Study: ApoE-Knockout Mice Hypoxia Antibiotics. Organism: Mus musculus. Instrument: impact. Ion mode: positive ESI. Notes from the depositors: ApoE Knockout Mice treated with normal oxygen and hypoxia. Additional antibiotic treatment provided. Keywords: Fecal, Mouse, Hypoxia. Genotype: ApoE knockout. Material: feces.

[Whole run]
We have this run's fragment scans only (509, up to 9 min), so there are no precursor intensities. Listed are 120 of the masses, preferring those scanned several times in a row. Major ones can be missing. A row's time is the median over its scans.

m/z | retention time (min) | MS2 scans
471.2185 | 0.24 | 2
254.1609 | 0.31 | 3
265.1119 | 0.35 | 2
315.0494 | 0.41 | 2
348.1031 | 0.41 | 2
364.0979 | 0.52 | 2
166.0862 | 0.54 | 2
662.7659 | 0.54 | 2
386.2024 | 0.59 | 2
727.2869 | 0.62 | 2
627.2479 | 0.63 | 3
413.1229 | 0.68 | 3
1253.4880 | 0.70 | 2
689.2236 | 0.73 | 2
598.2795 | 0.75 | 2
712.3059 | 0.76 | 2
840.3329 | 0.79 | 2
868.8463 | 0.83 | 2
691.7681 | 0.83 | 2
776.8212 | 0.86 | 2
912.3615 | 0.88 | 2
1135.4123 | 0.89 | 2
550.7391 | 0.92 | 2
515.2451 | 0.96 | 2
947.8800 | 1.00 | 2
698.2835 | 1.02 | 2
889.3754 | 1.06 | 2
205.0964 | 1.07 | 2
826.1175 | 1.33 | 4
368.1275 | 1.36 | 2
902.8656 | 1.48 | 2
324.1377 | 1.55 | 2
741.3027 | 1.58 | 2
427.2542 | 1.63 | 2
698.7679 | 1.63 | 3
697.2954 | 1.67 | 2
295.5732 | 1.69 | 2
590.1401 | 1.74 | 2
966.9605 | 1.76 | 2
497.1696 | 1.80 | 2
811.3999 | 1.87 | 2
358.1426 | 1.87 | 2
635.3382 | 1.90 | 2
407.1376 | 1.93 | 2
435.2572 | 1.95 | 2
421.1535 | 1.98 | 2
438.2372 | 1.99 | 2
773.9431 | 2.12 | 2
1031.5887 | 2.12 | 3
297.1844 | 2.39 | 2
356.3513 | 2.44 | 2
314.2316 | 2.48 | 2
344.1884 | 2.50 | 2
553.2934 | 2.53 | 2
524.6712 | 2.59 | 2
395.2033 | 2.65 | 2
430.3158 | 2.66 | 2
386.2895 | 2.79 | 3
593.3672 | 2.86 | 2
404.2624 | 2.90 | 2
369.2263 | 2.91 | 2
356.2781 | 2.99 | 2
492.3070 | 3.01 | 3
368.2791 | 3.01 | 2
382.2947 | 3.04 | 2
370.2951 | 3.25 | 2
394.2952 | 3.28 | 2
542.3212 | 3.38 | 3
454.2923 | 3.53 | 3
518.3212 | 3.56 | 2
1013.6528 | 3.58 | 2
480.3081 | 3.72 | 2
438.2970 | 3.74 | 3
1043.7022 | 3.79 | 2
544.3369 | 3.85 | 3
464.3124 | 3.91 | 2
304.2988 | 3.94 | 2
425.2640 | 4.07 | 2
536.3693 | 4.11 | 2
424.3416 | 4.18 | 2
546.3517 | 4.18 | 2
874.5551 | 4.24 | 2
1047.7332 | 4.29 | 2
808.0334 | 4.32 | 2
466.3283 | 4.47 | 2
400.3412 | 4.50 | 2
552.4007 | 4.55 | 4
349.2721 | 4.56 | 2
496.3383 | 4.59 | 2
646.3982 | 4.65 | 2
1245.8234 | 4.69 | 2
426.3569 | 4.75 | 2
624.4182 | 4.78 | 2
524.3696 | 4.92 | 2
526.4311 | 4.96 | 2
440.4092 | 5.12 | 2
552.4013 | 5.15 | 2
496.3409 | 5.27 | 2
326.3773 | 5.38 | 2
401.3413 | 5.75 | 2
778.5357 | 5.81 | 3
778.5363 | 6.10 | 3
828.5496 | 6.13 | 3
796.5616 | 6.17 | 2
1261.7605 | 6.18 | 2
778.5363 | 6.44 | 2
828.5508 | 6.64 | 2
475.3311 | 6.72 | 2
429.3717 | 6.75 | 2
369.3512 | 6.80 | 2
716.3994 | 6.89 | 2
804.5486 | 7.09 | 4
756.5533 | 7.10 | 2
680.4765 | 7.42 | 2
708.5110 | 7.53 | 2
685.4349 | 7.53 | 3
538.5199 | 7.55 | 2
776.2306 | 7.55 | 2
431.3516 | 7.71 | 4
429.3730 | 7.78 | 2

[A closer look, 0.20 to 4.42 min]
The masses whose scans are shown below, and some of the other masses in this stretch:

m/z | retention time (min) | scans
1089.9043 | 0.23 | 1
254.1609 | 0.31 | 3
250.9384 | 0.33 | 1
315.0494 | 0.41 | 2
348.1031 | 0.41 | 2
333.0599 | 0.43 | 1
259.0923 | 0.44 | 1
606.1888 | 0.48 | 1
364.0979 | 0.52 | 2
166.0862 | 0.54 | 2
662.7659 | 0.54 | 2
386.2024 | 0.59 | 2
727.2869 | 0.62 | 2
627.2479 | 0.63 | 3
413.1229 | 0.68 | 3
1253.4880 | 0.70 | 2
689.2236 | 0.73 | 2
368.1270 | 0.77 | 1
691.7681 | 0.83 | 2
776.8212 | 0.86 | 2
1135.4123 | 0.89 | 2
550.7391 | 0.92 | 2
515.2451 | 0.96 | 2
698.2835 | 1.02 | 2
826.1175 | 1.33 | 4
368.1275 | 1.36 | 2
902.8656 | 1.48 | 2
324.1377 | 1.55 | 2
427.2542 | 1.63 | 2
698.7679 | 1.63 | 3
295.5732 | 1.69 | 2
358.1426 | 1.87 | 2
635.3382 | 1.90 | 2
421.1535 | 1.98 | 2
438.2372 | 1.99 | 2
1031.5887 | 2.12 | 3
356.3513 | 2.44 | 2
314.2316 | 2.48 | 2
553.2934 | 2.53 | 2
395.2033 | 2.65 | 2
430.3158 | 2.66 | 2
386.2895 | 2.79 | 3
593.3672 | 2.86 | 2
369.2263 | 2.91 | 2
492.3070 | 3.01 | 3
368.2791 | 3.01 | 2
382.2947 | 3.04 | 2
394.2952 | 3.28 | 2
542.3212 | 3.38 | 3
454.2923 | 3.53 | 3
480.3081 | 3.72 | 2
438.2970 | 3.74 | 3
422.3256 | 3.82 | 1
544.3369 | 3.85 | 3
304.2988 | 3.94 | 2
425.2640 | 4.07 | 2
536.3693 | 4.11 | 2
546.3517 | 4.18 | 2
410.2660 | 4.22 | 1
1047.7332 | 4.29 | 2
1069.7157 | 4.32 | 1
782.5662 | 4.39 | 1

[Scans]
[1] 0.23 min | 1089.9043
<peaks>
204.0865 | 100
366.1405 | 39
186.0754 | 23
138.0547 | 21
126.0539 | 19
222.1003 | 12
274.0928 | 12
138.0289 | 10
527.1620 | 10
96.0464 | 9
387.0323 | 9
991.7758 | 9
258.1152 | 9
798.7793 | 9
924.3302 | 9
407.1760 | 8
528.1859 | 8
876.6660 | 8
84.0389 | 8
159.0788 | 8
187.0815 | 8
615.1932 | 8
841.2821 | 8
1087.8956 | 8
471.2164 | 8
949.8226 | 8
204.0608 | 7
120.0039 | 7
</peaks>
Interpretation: Fragments with one fitting formula: 138.0289 C5H4N3O2+.

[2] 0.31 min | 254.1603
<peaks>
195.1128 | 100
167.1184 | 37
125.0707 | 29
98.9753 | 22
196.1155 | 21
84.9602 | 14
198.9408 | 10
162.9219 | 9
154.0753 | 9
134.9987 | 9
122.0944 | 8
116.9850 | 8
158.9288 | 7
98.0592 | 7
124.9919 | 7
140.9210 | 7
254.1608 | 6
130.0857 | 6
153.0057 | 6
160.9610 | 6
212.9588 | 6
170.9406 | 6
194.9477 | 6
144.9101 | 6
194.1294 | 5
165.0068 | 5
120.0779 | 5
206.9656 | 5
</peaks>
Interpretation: Ion C11H20N5O2+, likely [M+H]+ of C11H19N5O2; structure open. This scan alone may not settle the call.
Chance of each structure for C11H19N5O2 [M+H]+:
  Verpacamide A, NC(N)=NCCCC1NC(=O)C2CCCN2C1=O 28%
  not listed 72%
Annotated peaks:
  98.0592 = C5H8NO+
  125.0707 = C6H9N2O+
  130.0857 = C6H12NO2+
  167.1184 = C9H15N2O+
  194.1294 = C10H16N3O+
  195.1128 = C10H15N2O2+
  254.1608 = C11H20N5O2+ precursor

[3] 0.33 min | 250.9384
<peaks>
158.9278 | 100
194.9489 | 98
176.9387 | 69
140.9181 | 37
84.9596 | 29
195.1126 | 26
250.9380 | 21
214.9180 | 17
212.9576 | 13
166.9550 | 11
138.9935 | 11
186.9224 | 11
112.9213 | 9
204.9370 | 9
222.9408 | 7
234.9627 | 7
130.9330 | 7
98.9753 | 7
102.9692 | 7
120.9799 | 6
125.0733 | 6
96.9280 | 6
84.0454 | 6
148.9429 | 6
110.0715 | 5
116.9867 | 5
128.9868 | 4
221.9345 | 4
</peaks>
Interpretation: Reads as inorganic or metal-containing ion.

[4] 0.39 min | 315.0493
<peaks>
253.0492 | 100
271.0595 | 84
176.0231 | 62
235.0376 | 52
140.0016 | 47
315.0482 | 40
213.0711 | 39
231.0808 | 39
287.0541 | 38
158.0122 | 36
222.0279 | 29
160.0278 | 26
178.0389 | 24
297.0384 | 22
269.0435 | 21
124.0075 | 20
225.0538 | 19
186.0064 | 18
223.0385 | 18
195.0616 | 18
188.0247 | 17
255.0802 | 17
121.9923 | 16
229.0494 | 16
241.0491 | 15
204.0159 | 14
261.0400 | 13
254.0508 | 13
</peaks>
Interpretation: Tentative composition C16H11O7+. This scan alone may not settle the call.

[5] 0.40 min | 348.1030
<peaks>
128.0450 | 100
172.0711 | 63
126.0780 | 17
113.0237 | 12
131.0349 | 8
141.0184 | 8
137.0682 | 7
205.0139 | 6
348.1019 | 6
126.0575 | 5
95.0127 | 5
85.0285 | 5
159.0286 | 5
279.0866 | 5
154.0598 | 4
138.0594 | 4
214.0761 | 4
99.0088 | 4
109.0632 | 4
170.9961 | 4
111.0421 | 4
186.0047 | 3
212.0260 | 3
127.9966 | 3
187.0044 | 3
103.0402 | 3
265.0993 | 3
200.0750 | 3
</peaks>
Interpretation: [M+H]+ of C12H17N3O9; probably Cc1ncc([N+](=O)[O-])n1CCOC1OC(C(=O)O)C(O)C(O)C1O or a near isomer. Class: Organooxygen compounds.
Annotated peaks:
  85.0285 = C4H5O2+
  95.0127 = C5H3O2+
  113.0237 = C5H5O3+
  128.0450 = C4H6N3O2+
  141.0184 = C6H5O4+
  154.0598 = C6H8N3O2+
  159.0286 = C6H7O5+
  172.0711 = C6H10N3O3+
  348.1019 = C12H18N3O9+ precursor

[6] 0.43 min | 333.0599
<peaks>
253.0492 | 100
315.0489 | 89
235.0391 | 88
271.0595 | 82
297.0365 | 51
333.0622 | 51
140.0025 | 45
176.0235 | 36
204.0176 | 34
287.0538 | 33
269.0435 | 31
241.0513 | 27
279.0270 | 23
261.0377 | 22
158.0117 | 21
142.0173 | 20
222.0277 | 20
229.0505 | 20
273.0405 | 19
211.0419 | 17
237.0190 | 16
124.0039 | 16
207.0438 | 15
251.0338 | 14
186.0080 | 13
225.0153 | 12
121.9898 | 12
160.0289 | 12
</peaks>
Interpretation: Losses from the precursor: H2O to 315.0489, CH2O2 to 287.0538, CH2O2 + H2O to 269.0435, C5H7NO3 to 204.0176. Ranked ion formulas (unconfirmed): C10H14N4O7P+, score 0.12.

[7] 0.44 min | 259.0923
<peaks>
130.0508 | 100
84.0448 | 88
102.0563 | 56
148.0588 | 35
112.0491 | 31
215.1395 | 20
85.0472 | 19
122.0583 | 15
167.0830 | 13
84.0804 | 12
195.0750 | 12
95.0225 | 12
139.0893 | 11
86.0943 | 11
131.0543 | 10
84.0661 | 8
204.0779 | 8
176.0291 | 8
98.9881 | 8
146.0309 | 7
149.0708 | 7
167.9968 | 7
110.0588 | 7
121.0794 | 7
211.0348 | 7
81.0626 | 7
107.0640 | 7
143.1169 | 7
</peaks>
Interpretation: Tentative composition C10H15N2O6+. This scan alone may not settle the call.

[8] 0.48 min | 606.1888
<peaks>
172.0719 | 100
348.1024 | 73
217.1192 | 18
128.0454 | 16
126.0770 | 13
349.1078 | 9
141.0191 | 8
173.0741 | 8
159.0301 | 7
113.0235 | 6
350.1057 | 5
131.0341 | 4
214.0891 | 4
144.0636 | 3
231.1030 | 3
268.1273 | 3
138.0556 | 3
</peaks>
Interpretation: Fragments with one fitting formula: 141.0191 C6H5O4+, 113.0235 C5H5O3+.

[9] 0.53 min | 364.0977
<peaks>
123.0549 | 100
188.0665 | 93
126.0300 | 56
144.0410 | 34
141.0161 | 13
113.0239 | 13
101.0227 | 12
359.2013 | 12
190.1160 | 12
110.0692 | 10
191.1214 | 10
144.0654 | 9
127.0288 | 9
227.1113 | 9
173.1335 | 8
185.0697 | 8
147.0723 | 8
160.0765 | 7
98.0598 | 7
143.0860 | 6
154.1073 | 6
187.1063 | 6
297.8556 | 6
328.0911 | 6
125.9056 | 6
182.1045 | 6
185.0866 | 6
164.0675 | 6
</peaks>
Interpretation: Ion C12H18N3O10+, likely [M+H]+ of C12H17N3O10; structure open.
Chance of each structure for C12H17N3O10 [M+H]+:
  O=C(O)C1OC(OCCn2c([N+](=O)[O-])cnc2CO)C(O)C(O)C1O 40%
  O=C(O)C1OC(OCc2ncc([N+](=O)[O-])n2CCO)C(O)C(O)C1O (in silico) 6%
  not listed 54%
Annotated peaks:
  98.0598 = C5H8NO+
  101.0227 = C4H5O3+
  113.0239 = C5H5O3+
  123.0549 = C6H7N2O+
  126.0300 = C4H4N3O2+
  141.0161 = C4H3N3O3+•
  143.0860 = C11H11+
  144.0410 = C4H6N3O3+
  144.0654 = C6H10NO3+
  160.0765 = C10H10NO+
  185.0697 = C11H9N2O+
  187.1063 = C8H15N2O3+
  188.0665 = C6H10N3O4+

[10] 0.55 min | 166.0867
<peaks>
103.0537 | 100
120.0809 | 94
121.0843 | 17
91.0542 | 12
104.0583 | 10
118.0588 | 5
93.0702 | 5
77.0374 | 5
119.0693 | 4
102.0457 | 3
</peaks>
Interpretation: Tentatively Phenylalanine, NC(Cc1ccccc1)C(=O)O (C9H11NO2, [M+H]+).
Chance of each structure for C9H11NO2 [M+H]+:
  Phenylalanine, NC(Cc1ccccc1)C(=O)O 66%
  not listed 34%
Annotated peaks:
  77.0374 = C6H5+
  91.0542 = C7H7+
  93.0702 = C7H9+
  103.0537 = C8H7+
  120.0809 = C8H10N+

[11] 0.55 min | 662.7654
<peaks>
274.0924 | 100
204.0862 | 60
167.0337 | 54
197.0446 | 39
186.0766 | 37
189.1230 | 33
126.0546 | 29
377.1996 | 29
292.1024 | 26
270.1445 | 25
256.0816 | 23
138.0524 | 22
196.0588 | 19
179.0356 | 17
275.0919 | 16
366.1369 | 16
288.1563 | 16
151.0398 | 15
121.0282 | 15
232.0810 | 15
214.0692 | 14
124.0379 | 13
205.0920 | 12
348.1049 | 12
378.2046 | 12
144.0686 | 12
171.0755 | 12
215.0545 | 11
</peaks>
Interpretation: No confident match or formula.

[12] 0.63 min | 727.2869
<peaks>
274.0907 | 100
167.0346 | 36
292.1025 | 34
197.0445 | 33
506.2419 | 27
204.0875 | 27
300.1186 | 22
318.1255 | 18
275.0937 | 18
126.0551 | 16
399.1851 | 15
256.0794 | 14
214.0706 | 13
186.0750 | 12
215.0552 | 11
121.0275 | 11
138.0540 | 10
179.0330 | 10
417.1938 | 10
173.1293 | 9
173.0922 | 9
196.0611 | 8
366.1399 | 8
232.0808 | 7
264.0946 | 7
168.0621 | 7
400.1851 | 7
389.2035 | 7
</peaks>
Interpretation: Ranked ion formulas (unconfirmed): C28H47N4O18+, score 0.10.

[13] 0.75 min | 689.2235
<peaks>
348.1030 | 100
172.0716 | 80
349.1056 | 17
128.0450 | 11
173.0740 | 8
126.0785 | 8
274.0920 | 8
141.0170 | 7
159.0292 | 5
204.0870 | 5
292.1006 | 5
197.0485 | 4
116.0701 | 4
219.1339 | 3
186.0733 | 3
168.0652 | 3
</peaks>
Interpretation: Tentative composition C25H41N2O20+. This scan alone may not settle the call.
Annotated peaks:
  141.0170 = C6H5O4+
  159.0292 = C6H7O5+
  204.0870 = C8H14NO5+
  274.0920 = C11H16NO7+
  292.1006 = C11H18NO8+
  348.1030 = C24H14NO2+

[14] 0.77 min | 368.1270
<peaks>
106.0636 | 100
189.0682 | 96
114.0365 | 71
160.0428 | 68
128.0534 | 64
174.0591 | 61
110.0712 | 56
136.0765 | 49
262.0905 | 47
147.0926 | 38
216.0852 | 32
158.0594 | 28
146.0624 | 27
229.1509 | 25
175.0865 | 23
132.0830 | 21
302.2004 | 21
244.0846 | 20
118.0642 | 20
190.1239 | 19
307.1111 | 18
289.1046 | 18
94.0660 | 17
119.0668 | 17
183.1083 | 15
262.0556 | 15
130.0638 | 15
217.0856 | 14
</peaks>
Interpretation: Ion C16H22N3O5S+, likely [M+H]+ of C16H21N3O5S; structure open. Class: Carboxylic acids and derivatives.
Chance of each structure for C16H21N3O5S [M+H]+:
  CC1(C)SC(C(NC(=O)C(N)c2ccccc2)C(=O)O)NC1C(=O)O 48%
  not listed 52%
Annotated peaks:
  94.0660 = C6H8N+
  110.0712 = C5H8N3+
  114.0365 = C5H8NS+
  118.0642 = C8H8N+
  128.0534 = C6H10NS+
  130.0638 = C9H8N+
  132.0830 = C6H14NS+
  136.0765 = C8H10NO+
  146.0624 = C6H12NOS+
  147.0926 = C9H11N2+
  158.0594 = C10H8NO+
  160.0428 = C6H10NO2S+
  174.0591 = C7H12NO2S+
  175.0865 = C10H11N2O+
  189.0682 = C7H13N2O2S+
  244.0846 = C13H12N2O3+•
  262.0905 = C14H16NO2S+
  307.1111 = C15H19N2O3S+

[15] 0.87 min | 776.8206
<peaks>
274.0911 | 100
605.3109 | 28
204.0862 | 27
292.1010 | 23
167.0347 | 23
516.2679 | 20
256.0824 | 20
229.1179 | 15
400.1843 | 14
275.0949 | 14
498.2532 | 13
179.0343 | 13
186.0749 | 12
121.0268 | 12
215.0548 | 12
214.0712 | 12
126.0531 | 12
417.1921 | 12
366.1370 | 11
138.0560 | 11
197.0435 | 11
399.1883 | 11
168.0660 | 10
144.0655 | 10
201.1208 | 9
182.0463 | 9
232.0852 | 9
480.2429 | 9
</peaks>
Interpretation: Fragments with one fitting formula: 168.0660 C8H10NO3+, 144.0655 C6H10NO3+.

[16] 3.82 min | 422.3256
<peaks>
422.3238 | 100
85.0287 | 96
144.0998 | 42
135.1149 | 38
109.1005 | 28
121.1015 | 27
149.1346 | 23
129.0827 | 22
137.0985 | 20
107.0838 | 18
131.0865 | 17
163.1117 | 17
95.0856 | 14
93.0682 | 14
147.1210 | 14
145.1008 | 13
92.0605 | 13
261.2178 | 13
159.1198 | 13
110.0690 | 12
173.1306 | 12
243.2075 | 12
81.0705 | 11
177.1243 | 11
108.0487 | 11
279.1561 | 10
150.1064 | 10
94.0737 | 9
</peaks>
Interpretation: The ion is C25H44NO4+. This scan alone may not settle the call.

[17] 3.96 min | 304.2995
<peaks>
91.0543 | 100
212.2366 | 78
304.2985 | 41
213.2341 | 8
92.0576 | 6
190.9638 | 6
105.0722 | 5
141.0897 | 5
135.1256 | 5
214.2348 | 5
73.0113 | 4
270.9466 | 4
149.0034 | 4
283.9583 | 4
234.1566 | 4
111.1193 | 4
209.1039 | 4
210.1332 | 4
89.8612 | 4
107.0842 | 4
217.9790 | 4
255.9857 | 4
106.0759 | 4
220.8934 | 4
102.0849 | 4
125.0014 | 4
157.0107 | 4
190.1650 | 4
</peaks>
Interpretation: The ion is C21H38N+. Class: Benzene and substituted derivatives. This scan alone may not settle the call.
Annotated peaks:
  91.0543 = C7H7+
  212.2366 = C14H30N+
  304.2985 = C21H38N+ precursor

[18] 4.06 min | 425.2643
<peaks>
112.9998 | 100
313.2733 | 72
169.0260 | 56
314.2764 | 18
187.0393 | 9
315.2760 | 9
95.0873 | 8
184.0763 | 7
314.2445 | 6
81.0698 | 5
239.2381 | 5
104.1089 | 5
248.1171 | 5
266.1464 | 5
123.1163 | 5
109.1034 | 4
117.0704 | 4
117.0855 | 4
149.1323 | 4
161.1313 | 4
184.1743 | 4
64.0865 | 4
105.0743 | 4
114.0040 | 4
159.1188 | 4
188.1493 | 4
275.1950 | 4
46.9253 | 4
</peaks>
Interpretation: Tentatively CCCCCCCCCCCCCCCC(=O)OCC(O)COP(=O)(O)OC or a related isomer (C20H41O7P, [M+H]+). Class: Glycerophospholipids.
Annotated peaks:
  81.0698 = C6H9+
  112.9998 = CH6O4P+
  117.0704 = C9H9+
  123.1163 = C9H15+
  149.1323 = C11H17+
  161.1313 = C12H17+
  169.0260 = C4H10O5P+
  239.2381 = C16H31O+
  313.2733 = C19H37O3+

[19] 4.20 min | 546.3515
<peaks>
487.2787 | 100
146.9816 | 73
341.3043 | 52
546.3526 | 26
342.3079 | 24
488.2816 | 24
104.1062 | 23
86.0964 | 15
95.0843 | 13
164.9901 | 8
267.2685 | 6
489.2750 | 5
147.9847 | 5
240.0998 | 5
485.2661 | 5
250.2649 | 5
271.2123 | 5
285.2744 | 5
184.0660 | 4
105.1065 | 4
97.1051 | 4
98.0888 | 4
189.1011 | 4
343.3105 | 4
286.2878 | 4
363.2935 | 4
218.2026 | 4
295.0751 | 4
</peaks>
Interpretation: A weak lead: LPC 18:0, C26H54NO7P, [M+Na]+.
Annotated peaks:
  86.0964 = C5H12N+
  95.0843 = C7H11+
  104.1062 = C5H14NO+
  146.9816 = C2H5NaO4P+
  267.2685 = C18H35O+
  341.3043 = C21H41O3+
  487.2787 = C23H45NaO7P+
  546.3526 = C26H54NNaO7P+ precursor

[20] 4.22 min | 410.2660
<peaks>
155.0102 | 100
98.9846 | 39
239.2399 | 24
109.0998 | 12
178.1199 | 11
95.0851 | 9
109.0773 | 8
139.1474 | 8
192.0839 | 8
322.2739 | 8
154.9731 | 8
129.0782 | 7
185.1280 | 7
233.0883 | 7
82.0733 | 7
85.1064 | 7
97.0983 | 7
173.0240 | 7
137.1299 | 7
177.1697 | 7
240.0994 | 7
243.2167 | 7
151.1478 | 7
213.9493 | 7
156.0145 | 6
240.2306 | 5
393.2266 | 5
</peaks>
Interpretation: Tentatively CPA(16:0/0:0), CCCCCCCCCCCCCCCC(=O)OCC1COP(=O)(O)O1 or a related isomer (C19H37O6P, [M+NH4]+).
Annotated peaks:
  95.0851 = C7H11+
  98.9846 = H4O4P+
  139.1474 = C10H19+
  151.1478 = C11H19+
  154.9731 = C2H4O6P+
  155.0102 = C3H8O5P+
  240.0994 = C8H19NO5P+
  240.2306 = C15H30NO+

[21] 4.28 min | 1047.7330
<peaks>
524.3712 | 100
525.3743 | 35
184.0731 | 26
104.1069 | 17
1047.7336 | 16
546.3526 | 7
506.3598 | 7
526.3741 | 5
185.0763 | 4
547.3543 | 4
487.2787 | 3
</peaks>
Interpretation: The ion is C52H109N2O14P2+. Much of the strong signal is not assigned to this ion.

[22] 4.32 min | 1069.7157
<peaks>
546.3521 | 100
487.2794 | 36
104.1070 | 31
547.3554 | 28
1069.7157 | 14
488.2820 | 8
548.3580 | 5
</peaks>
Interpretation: The ion is C52H108N2NaO14P2+. Much of the strong signal is not assigned to this ion.

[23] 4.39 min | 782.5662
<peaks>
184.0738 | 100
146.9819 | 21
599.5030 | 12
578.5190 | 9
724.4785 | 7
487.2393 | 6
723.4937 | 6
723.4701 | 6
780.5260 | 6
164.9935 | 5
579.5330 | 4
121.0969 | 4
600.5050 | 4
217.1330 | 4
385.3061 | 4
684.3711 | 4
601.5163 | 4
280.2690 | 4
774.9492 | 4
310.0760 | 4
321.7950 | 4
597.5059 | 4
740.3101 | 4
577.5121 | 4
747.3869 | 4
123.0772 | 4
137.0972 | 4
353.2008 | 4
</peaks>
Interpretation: Probably PC 36:4, C44H80NO8P, as [M+H]+.
Annotated peaks:
  164.9935 = C4H6O5P+
  184.0738 = C5H15NO4P+
  579.5330 = C37H71O4+
  599.5030 = C39H67O4+
  723.4937 = C41H72O8P+

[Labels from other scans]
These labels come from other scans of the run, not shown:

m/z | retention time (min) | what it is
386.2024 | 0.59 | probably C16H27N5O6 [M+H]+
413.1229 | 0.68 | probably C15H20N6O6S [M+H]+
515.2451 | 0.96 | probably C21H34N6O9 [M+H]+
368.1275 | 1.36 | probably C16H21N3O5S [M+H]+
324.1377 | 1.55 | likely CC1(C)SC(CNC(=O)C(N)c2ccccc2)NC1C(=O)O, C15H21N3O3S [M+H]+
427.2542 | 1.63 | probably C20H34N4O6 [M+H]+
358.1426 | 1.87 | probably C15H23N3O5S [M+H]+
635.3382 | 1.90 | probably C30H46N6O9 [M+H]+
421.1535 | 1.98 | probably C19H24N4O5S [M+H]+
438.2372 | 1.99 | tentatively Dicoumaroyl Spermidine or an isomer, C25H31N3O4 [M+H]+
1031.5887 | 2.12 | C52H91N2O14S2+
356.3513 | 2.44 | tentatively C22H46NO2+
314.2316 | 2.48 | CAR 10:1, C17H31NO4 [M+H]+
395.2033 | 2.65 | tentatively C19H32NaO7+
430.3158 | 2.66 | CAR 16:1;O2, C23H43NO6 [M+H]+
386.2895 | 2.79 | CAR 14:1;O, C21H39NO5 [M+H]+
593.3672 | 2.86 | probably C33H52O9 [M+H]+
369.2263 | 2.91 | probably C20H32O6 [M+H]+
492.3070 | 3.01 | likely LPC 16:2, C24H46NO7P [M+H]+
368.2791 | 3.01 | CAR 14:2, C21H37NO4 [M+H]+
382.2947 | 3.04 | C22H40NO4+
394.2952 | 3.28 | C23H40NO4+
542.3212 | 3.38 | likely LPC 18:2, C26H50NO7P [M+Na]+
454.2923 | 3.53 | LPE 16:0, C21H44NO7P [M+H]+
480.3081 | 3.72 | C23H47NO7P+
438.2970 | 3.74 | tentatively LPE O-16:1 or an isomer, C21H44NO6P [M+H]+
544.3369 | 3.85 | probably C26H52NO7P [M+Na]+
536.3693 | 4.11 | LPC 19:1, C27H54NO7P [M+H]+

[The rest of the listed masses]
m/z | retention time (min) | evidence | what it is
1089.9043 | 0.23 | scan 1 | unlabelled
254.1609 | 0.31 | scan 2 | probably C11H19N5O2 [M+H]+
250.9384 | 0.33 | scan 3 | probably an inorganic or metal-containing ion
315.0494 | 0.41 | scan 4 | tentatively C16H11O7+
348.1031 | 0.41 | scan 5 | likely Cc1ncc([N+](=O)[O-])n1CCOC1OC(C(=O)O)C(O)C(O)C1O or an isomer, C12H17N3O9 [M+H]+
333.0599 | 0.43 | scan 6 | unlabelled
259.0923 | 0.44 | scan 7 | tentatively C10H15N2O6+
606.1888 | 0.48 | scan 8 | unlabelled
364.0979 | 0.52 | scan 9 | probably C12H17N3O10 [M+H]+
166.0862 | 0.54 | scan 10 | tentatively Phenylalanine, C9H11NO2 [M+H]+
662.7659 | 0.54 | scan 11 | unlabelled
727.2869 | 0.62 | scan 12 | unlabelled
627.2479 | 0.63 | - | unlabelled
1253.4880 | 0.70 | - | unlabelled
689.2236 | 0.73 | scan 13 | tentatively C25H41N2O20+
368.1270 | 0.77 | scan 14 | probably C16H21N3O5S [M+H]+
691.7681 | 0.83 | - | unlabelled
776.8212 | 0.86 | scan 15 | unlabelled
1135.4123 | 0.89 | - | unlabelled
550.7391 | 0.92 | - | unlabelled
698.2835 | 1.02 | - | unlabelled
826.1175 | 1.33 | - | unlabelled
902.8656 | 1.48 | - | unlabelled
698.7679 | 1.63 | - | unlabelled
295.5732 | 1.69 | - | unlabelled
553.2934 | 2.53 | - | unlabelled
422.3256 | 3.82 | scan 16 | probably C25H44NO4+
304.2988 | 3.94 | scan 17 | probably C21H38N+
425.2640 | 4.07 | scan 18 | tentatively CCCCCCCCCCCCCCCC(=O)OCC(O)COP(=O)(O)OC or an isomer, C20H41O7P [M+H]+
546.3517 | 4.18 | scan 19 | tentatively LPC 18:0, C26H54NO7P [M+Na]+
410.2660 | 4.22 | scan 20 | tentatively CPA(16:0/0:0) or an isomer, C19H37O6P [M+NH4]+
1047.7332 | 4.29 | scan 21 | probably C52H109N2O14P2+ (the spectrum may be mixed)
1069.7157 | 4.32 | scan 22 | probably C52H108N2NaO14P2+ (the spectrum may be mixed)
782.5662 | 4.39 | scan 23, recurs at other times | likely PC 36:4, C44H80NO8P [M+H]+ (perhaps background, or a peak's tail)